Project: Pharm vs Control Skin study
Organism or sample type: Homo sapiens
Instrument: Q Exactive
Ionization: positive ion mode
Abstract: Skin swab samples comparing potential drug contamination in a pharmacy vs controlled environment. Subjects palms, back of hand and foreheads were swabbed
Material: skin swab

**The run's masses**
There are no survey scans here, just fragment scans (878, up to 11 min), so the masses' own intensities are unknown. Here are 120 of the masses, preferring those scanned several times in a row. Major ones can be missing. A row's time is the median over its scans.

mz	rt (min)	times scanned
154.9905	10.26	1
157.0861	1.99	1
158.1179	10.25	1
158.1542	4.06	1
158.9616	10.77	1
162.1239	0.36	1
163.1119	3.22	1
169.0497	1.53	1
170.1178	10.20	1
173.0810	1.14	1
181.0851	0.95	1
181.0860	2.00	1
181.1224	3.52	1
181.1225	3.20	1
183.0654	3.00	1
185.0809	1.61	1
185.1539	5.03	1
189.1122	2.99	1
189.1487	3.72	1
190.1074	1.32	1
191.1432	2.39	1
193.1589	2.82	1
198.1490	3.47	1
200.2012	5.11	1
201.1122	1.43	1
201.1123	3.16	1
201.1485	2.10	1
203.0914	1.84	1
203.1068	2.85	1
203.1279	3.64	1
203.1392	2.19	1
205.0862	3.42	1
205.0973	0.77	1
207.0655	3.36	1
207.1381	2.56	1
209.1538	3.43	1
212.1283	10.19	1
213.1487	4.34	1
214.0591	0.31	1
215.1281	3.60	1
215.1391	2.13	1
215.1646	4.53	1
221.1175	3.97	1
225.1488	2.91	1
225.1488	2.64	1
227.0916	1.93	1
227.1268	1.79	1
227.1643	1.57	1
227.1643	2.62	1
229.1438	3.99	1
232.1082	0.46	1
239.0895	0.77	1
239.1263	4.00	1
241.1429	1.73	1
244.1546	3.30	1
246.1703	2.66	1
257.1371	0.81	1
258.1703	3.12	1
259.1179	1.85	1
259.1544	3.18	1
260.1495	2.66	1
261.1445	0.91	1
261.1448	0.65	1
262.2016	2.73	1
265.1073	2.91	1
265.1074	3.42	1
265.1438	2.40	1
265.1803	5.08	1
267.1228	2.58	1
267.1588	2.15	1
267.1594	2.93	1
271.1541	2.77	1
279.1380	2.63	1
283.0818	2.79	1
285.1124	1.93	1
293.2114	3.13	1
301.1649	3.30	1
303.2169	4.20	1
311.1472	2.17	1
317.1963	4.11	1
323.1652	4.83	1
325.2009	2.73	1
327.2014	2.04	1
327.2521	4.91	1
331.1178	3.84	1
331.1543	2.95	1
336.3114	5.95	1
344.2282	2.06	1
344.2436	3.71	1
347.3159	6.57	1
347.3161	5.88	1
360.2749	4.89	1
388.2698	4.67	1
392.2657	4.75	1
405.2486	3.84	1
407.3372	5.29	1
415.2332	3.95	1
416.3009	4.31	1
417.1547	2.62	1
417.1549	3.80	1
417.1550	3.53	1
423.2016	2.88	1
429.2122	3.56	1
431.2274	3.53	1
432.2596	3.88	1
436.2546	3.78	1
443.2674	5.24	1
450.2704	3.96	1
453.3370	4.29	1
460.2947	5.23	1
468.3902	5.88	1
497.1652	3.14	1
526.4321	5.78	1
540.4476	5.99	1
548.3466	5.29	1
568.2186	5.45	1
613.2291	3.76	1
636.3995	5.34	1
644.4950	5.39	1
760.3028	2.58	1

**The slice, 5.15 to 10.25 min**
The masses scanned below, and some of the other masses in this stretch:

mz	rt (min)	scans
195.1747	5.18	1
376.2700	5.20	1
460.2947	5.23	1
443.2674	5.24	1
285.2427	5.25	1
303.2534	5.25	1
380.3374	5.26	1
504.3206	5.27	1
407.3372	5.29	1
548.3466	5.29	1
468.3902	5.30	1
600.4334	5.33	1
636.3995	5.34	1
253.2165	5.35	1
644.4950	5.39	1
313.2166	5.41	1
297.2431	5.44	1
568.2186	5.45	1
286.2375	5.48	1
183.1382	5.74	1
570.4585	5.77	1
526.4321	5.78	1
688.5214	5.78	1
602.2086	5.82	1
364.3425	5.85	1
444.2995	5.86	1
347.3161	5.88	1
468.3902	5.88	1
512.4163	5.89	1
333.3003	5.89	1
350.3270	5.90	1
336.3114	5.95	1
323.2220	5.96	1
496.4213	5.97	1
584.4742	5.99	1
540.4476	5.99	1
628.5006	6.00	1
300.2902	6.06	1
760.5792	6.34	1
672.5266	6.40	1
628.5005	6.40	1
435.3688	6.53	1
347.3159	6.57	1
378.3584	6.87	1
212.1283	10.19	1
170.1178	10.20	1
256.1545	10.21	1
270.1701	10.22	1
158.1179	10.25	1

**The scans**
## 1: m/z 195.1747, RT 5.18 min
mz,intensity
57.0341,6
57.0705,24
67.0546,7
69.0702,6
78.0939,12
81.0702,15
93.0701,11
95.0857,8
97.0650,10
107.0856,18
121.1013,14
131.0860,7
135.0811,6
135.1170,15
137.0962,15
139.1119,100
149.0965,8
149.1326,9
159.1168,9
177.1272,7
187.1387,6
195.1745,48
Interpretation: Ion formula C13H23O+; adduct and structure open.
Fragment ions: 195.1745: C13H23O+ precursor; 149.1326: C11H17+ (C2H6O lost); 139.1119: C9H15O+ (C4H8 lost); 137.0962: C9H13O+ (C4H10 lost); 135.1170: C10H15+ (C3H8O lost); 121.1013: C9H13+ (C4H10O lost); 107.0856: C8H11+ (C5H12O lost); 97.0650: C6H9O+ (C7H14 lost); 95.0857: C7H11+; 93.0701: C7H9+; 81.0702: C6H9+; 69.0702: C5H9+; 67.0546: C5H7+; 57.0705: C4H9+; 57.0341: C3H5O+

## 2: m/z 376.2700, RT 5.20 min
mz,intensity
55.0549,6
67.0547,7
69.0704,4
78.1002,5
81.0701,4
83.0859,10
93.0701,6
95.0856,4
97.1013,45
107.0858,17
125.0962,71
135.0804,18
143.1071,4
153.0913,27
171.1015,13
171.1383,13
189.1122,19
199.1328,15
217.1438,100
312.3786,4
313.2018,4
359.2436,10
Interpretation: C19H38NO6+; most likely C19H34O6 as [M+NH4]+. No structure assigned.
Candidates for C19H34O6 [M+NH4]+, with the chance of each: CCOC(=O)CCCCCCCC(=O)OCCCCCCCC(=O)O (in silico), p=0.17; CCOC(=O)CCCCCCCOC(=O)CCCCCCCC(=O)O (in silico), p=0.03; not listed, p=0.80
Fragment ions: 359.2436: C19H35O6+ (NH3 lost); 313.2018: C17H29O5+; 217.1438: C11H21O4+; 199.1328: C11H19O3+; 189.1122: C9H17O4+; 171.1383: C10H19O2+; 171.1015: C9H15O3+; 153.0913: C9H13O2+; 143.1071: C8H15O2+; 135.0804: C9H11O+; 125.0962: C8H13O+; 107.0858: C8H11+; 97.1013: C7H13+; 95.0856: C7H11+; 93.0701: C7H9+; 83.0859: C6H11+; 69.0704: C5H9+; 67.0547: C5H7+; 55.0549: C4H7+

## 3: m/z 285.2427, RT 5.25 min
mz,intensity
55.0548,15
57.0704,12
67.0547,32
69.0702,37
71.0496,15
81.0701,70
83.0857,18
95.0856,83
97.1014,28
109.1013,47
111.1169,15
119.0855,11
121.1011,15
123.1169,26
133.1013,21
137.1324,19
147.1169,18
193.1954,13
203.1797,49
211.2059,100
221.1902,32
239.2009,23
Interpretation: Level 3: related to FA 18:1, with +O -CH2 (+1.9793 Da). Formula C17H32O3, [M+H]+. The formula is firmer than the structure.
Fragment ions: 221.1902: C15H25O+; 147.1169: C11H15+; 137.1324: C10H17+; 133.1013: C10H13+; 123.1169: C9H15+; 121.1011: C9H13+; 119.0855: C9H11+; 111.1169: C8H15+; 109.1013: C8H13+; 97.1014: C7H13+; 95.0856: C7H11+; 83.0857: C6H11+; 81.0701: C6H9+; 71.0496: C4H7O+; 69.0702: C5H9+; 67.0547: C5H7+; 57.0704: C4H9+; 55.0548: C4H7+

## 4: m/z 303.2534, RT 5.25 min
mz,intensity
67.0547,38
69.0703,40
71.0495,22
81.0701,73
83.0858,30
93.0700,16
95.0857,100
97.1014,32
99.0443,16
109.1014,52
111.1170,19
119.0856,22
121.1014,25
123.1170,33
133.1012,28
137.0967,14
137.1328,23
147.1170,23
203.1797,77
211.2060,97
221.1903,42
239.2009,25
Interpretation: C17H35O4+; most likely C17H34O4 as [M+H]+. No structure assigned. Likely class: Fatty Acyls.
Fragment ions: 239.2009: C15H27O2+; 221.1903: C15H25O+; 211.2060: C14H27O+ (C3H8O3 lost); 203.1797: C15H23+; 147.1170: C11H15+; 137.1328: C10H17+; 137.0967: C9H13O+; 133.1012: C10H13+; 123.1170: C9H15+; 121.1014: C9H13+; 119.0856: C9H11+; 111.1170: C8H15+; 109.1014: C8H13+; 99.0443: C5H7O2+; 97.1014: C7H13+; 95.0857: C7H11+; 93.0700: C7H9+; 83.0858: C6H11+; 81.0701: C6H9+; 71.0495: C4H7O+; 69.0703: C5H9+; 67.0547: C5H7+

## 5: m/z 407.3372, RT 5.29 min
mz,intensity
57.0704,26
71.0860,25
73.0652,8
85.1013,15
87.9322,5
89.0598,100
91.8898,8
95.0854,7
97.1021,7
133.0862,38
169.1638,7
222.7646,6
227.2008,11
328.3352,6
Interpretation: Ion formula C22H47O6+; adduct and structure open. Likely class: Organooxygen compounds.
Fragment ions: 97.1021: C7H13+; 95.0854: C7H11+; 85.1013: C6H13+; 73.0652: C4H9O+; 71.0860: C5H11+; 57.0704: C4H9+

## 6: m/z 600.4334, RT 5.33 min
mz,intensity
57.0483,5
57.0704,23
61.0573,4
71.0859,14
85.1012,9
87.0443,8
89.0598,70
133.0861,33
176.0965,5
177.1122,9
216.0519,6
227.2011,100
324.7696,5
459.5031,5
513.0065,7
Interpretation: C29H62NO11+; most likely C29H58O11 as [M+NH4]+. No structure assigned.
Fragment ions: 227.2011: C14H27O2+; 177.1122: C8H17O4+; 133.0861: C6H13O3+; 89.0598: C4H9O2+; 87.0443: C4H7O2+; 85.1012: C6H13+; 71.0859: C5H11+; 57.0704: C4H9+

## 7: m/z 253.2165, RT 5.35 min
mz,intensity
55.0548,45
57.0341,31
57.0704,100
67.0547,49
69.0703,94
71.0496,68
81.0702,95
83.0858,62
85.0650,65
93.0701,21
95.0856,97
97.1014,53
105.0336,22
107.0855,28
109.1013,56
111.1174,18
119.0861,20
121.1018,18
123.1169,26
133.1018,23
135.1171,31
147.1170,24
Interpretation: Ion formula C16H29O2+; adduct and structure open. Likely class: Fatty Acyls.
Fragment ions: 135.1171: C10H15+; 133.1018: C10H13+; 123.1169: C9H15+; 121.1018: C9H13+; 119.0861: C9H11+; 111.1174: C8H15+; 109.1013: C8H13+; 107.0855: C8H11+; 97.1014: C7H13+; 95.0856: C7H11+; 93.0701: C7H9+; 85.0650: C5H9O+; 83.0858: C6H11+; 81.0702: C6H9+; 71.0496: C4H7O+; 69.0703: C5H9+; 67.0547: C5H7+; 57.0704: C4H9+; 57.0341: C3H5O+; 55.0548: C4H7+

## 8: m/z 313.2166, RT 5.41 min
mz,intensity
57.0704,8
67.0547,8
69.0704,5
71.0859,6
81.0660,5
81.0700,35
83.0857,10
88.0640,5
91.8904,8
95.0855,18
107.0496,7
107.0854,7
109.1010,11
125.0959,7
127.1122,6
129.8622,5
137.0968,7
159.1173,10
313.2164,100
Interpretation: Ion formula C21H29O2+; adduct and structure open.
Candidates for C21H28O2 [M+H]+, with the chance of each: CC1(OC(=O)C2CC3CC2C2C4C=CC(C4)C32)CC2CCC1C2, p=0.16; CC1(OC(=O)C2CC3C=CC2C3)CC2CC1C1C3CCC(C3)C21, p=0.09; CC(=O)OC1CCC2C3CCc4cc(C)ccc4C3CCC12C, p=0.08; CC1(C(=O)OC2CC3CC2C2C4CCC(C4)C32)CC2C=CC1C2, p=0.07; not listed, p=0.60
Fragment ions: 313.2164: C21H29O2+ precursor; 159.1173: C12H15+; 137.0968: C9H13O+; 127.1122: C8H15O+; 125.0959: C8H13O+; 109.1010: C8H13+; 107.0854: C8H11+; 107.0496: C7H7O+; 95.0855: C7H11+; 83.0857: C6H11+; 81.0700: C6H9+; 71.0859: C5H11+; 69.0704: C5H9+; 67.0547: C5H7+; 57.0704: C4H9+

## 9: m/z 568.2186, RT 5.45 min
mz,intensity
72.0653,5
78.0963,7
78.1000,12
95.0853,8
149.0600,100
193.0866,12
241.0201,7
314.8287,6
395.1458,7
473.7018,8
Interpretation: C30H34NO10+; most likely C30H30O10 as [M+NH4]+. No structure assigned. This scan alone may not settle the call.
Candidates for C30H30O10 [M+NH4]+, with the chance of each: O=C(OCCOCCOC(=O)c1ccccc1C(=O)OCCOCCOC(=O)c1ccccc1)c1ccccc1 (in silico), p=0.17; not listed, p=0.83
Fragment ions: 241.0201: C6H9O10+; 193.0866: C11H13O3+; 149.0600: C9H9O2+; 95.0853: C7H11+

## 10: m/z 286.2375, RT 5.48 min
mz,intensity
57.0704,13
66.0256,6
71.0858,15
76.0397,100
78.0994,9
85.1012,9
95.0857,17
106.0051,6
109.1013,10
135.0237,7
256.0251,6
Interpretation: Formula C16H31NO3, ion [M+H]+. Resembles Gly-C14:0 (C(CCCCC)CCCCCCCC(=O)NCC(=O)O) but not peak for peak; possibly an isomer. Chain isomers are possible. Belongs to Carboxylic acids and derivatives.
Fragment ions: 109.1013: C8H13+; 95.0857: C7H11+; 85.1012: C6H13+; 76.0397: C2H6NO2+; 71.0858: C5H11+; 57.0704: C4H9+

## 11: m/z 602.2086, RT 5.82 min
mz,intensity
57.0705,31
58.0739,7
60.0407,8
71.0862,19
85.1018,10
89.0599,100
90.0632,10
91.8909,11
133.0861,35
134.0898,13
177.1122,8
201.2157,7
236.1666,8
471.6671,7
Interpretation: Ion formula probably C26H36NO15+.
Fragment ions: 177.1122: C8H17O4+; 133.0861: C6H13O3+; 89.0599: C4H9O2+; 85.1018: C6H13+; 71.0862: C5H11+; 57.0705: C4H9+

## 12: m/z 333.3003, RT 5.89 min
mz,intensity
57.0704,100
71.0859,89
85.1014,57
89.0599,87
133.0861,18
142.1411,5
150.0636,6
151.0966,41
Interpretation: Ion formula C19H41O4+; adduct and structure open. Likely class: Organooxygen compounds.
Fragment ions: 151.0966: C6H15O4+; 85.1014: C6H13+; 71.0859: C5H11+; 57.0704: C4H9+

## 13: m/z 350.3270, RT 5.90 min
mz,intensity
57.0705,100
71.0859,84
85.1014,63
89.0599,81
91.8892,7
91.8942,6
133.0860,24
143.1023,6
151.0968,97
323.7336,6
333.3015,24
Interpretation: Tentatively 2-[2-(2-tridecoxyethoxy)ethoxy]ethanol, CCCCCCCCCCCCCOCCOCCOCCO or a related isomer (C19H40O4, [M+NH4]+). Likely class: Organooxygen compounds.
Fragment ions: 151.0968: C6H15O4+; 85.1014: C6H13+; 71.0859: C5H11+; 57.0705: C4H9+

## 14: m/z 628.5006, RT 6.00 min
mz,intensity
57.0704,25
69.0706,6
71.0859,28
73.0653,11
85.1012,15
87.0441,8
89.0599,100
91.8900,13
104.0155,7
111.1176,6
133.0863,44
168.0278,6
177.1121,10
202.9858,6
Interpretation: C32H70NO10+; most likely C32H66O10 as [M+NH4]+. No structure assigned. Likely class: Organooxygen compounds.
Candidates for C32H66O10 [M+NH4]+, with the chance of each: CCCCCCCCCCCCCCOCCOCCOCCOCCOCCOCCOCCOCCOCCO, p=0.50; not listed, p=0.50
Fragment ions: 177.1121: C8H17O4+; 133.0863: C6H13O3+; 111.1176: C8H15+; 89.0599: C4H9O2+; 87.0441: C4H7O2+; 85.1012: C6H13+; 73.0653: C4H9O+; 71.0859: C5H11+; 69.0706: C5H9+; 57.0704: C4H9+

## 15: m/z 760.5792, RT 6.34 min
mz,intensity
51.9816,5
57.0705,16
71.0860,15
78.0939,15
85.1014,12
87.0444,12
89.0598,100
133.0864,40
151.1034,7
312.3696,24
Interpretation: C38H82NO13+; most likely C38H78O13 as [M+NH4]+. No structure assigned. Likely class: Organooxygen compounds.
Candidates for C38H78O13 [M+NH4]+, with the chance of each: CCCCCCCCCCCCCCOCCOCCOCCOCCOCCOCCOCCOCCOCCOCCOCCOCCO, p=0.46; CCCCCCCCCCCCOCCOCCOCCOCCOCCOCCOCCOCCOCCOCCOCCOCCOCC, p=0.04; not listed, p=0.50
Fragment ions: 133.0864: C6H13O3+; 89.0598: C4H9O2+; 87.0444: C4H7O2+; 85.1014: C6H13+; 71.0860: C5H11+; 57.0705: C4H9+

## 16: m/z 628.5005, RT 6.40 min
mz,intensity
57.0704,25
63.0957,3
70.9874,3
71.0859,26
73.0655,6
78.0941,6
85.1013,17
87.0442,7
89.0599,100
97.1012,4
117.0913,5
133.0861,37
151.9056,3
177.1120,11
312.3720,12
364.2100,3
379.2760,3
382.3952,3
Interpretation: C32H70NO10+; most likely C32H66O10 as [M+NH4]+. No structure assigned. Likely class: Organooxygen compounds.
Candidates for C32H66O10 [M+NH4]+, with the chance of each: CCCCCCCCCCCCCCOCCOCCOCCOCCOCCOCCOCCOCCOCCO, p=0.50; not listed, p=0.50
Fragment ions: 177.1120: C8H17O4+; 133.0861: C6H13O3+; 117.0913: C6H13O2+; 89.0599: C4H9O2+; 87.0442: C4H7O2+; 85.1013: C6H13+; 73.0655: C4H9O+; 71.0859: C5H11+; 57.0704: C4H9+

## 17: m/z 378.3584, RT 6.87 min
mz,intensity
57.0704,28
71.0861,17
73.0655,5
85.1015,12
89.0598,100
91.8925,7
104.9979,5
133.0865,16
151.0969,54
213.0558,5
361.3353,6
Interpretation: C21H48NO4+; most likely C21H44O4 as [M+NH4]+. No structure assigned. Likely class: Organooxygen compounds.
Candidates for C21H44O4 [M+NH4]+, with the chance of each: 2-[2-(2-pentadecoxyethoxy)ethoxy]ethanol, CCCCCCCCCCCCCCCOCCOCCOCCO, p=0.57; not listed, p=0.43
Fragment ions: 151.0969: C6H15O4+; 85.1015: C6H13+; 73.0655: C4H9O+; 71.0861: C5H11+; 57.0704: C4H9+

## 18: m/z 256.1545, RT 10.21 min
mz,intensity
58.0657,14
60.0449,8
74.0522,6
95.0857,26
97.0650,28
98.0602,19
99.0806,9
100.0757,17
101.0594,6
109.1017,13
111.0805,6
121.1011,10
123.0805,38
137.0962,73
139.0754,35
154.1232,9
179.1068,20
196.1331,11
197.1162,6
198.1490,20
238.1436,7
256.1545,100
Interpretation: Ion formula probably C13H22NO4+.
Fragment ions: 256.1545: C13H22NO4+ precursor; 238.1436: C13H20NO3+ (H2O lost); 198.1490: C11H20NO2+ (C2H2O2 lost); 196.1331: C11H18NO2+ (C2H4O2 lost); 179.1068: C11H15O2+ (C2H7NO2 lost); 154.1232: C9H16NO+; 139.0754: C8H11O2+; 137.0962: C9H13O+; 121.1011: C9H13+; 111.0805: C7H11O+; 109.1017: C8H13+; 101.0594: C5H9O2+; 100.0757: C5H10NO+; 99.0806: C6H11O+; 98.0602: C5H8NO+; 97.0650: C6H9O+; 95.0857: C7H11+; 60.0449: C2H6NO+; 58.0657: C3H8N+

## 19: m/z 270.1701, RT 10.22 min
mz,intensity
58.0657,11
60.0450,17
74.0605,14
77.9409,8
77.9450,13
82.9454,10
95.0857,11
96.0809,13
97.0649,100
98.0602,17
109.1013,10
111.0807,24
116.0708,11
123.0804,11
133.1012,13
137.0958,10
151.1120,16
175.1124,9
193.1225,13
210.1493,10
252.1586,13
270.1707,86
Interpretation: Ion formula C14H24NO4+; adduct and structure open.
Fragment ions: 270.1707: C14H24NO4+ precursor; 210.1493: C12H20NO2+ (C2H4O2 lost); 193.1225: C12H17O2+ (C2H7NO2 lost); 175.1124: C12H15O+; 151.1120: C10H15O+; 137.0958: C9H13O+; 133.1012: C10H13+; 116.0708: C5H10NO2+; 111.0807: C7H11O+; 109.1013: C8H13+; 98.0602: C5H8NO+; 97.0649: C6H9O+; 96.0809: C6H10N+; 95.0857: C7H11+; 74.0605: C3H8NO+; 60.0450: C2H6NO+; 58.0657: C3H8N+

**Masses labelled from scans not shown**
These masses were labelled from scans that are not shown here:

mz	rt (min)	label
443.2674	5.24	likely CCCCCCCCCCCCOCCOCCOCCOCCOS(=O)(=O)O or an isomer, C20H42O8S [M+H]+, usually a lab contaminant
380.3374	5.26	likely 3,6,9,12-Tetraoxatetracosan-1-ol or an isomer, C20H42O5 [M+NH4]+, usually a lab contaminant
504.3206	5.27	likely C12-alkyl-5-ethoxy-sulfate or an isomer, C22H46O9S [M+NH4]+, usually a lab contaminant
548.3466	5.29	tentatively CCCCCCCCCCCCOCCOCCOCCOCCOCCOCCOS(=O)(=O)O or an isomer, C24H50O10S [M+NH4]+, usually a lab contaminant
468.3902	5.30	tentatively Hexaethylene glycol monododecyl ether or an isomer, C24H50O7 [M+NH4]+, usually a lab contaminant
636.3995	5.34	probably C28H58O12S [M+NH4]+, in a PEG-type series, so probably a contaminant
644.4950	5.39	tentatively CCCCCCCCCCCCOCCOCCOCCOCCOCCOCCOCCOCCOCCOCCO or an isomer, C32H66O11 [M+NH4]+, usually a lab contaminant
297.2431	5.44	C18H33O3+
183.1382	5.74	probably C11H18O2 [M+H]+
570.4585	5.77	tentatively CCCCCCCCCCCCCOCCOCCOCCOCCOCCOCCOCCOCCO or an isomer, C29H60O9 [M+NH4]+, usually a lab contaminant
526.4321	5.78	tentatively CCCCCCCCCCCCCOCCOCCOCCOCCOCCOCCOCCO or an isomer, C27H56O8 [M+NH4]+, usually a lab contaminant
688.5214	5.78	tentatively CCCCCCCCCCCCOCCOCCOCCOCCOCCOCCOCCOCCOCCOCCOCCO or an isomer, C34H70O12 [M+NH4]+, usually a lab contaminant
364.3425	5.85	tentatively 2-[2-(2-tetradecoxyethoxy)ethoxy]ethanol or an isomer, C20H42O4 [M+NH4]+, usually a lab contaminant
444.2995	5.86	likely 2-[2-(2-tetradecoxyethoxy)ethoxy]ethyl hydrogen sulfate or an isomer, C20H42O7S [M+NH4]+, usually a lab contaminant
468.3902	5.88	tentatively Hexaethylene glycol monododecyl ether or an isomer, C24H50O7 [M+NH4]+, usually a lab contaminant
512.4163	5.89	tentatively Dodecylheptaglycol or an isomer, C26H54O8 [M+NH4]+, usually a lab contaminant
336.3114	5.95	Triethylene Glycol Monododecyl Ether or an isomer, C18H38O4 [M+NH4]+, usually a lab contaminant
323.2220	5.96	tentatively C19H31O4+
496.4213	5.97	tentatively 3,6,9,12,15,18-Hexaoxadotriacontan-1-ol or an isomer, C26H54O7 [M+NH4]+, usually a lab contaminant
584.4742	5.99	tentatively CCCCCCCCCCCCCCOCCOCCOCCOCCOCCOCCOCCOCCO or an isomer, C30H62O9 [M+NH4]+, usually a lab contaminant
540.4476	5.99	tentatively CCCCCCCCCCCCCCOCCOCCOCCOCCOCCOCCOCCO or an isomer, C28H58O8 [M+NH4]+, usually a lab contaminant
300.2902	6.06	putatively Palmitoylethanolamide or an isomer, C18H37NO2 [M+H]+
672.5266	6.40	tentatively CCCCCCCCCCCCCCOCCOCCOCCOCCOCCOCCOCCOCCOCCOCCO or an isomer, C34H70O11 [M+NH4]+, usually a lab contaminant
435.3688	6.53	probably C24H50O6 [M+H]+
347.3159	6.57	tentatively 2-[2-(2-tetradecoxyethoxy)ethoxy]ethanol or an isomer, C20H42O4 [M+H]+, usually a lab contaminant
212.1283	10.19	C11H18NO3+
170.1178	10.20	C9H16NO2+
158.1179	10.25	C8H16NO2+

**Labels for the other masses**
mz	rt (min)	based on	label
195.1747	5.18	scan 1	C13H23O+
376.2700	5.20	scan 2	probably C19H34O6 [M+NH4]+
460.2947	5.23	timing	probably [M+NH4]+ of the molecule that gives 443.2674 (likely CCCCCCCCCCCCOCCOCCOCCOCCOS(=O)(=O)O or an isomer), usually a lab contaminant
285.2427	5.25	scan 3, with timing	probably [M+H-H2O]+ of the molecule that gives 303.2534 (C17H34O4)
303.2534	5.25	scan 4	probably C17H34O4 [M+H]+
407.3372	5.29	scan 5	C22H47O6+
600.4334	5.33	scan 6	probably C29H58O11 [M+NH4]+
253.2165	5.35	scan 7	C16H29O2+
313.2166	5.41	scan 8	C21H29O2+
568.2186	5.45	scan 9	probably C30H30O10 [M+NH4]+
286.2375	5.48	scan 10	tentatively Gly-C14:0 or an isomer, C16H31NO3 [M+H]+
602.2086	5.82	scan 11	tentatively C26H36NO15+
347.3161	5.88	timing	probably [M+H]+ of the molecule that gives 364.3425 (tentatively 2-[2-(2-tetradecoxyethoxy)ethoxy]ethanol or an isomer), usually a lab contaminant
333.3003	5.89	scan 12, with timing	probably [M+H]+ of the molecule that gives 350.3270 (tentatively 2-[2-(2-tridecoxyethoxy)ethoxy]ethanol or an isomer), usually a lab contaminant
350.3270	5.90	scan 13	tentatively 2-[2-(2-tridecoxyethoxy)ethoxy]ethanol or an isomer, C19H40O4 [M+NH4]+, usually a lab contaminant
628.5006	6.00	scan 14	probably C32H66O10 [M+NH4]+, in a PEG-type series, so probably a contaminant
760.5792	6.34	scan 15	probably C38H78O13 [M+NH4]+
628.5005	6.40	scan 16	probably C32H66O10 [M+NH4]+
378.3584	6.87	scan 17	probably C21H44O4 [M+NH4]+
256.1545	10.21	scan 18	tentatively C13H22NO4+
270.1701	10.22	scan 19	C14H24NO4+

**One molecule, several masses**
- At 5.24 min, 2 masses probably come from one molecule, likely CCCCCCCCCCCCOCCOCCOCCOCCOS(=O)(=O)O or an isomer (C20H42O8S), usually a lab contaminant: 443.2674 [M+H]+ and 460.2947 [M+NH4]+.
- At 5.25 min, 2 masses probably come from one molecule, C17H34O4: 303.2534 [M+H]+ and 285.2427 [M+H-H2O]+.
- At 5.85 min, 2 masses probably come from one molecule, tentatively 2-[2-(2-tetradecoxyethoxy)ethoxy]ethanol or an isomer (C20H42O4), usually a lab contaminant: 364.3425 [M+NH4]+ and 347.3161 [M+H]+.
- At 5.90 min, 2 masses probably come from one molecule, tentatively 2-[2-(2-tridecoxyethoxy)ethoxy]ethanol or an isomer (C19H40O4), usually a lab contaminant: 350.3270 [M+NH4]+ and 333.3003 [M+H]+.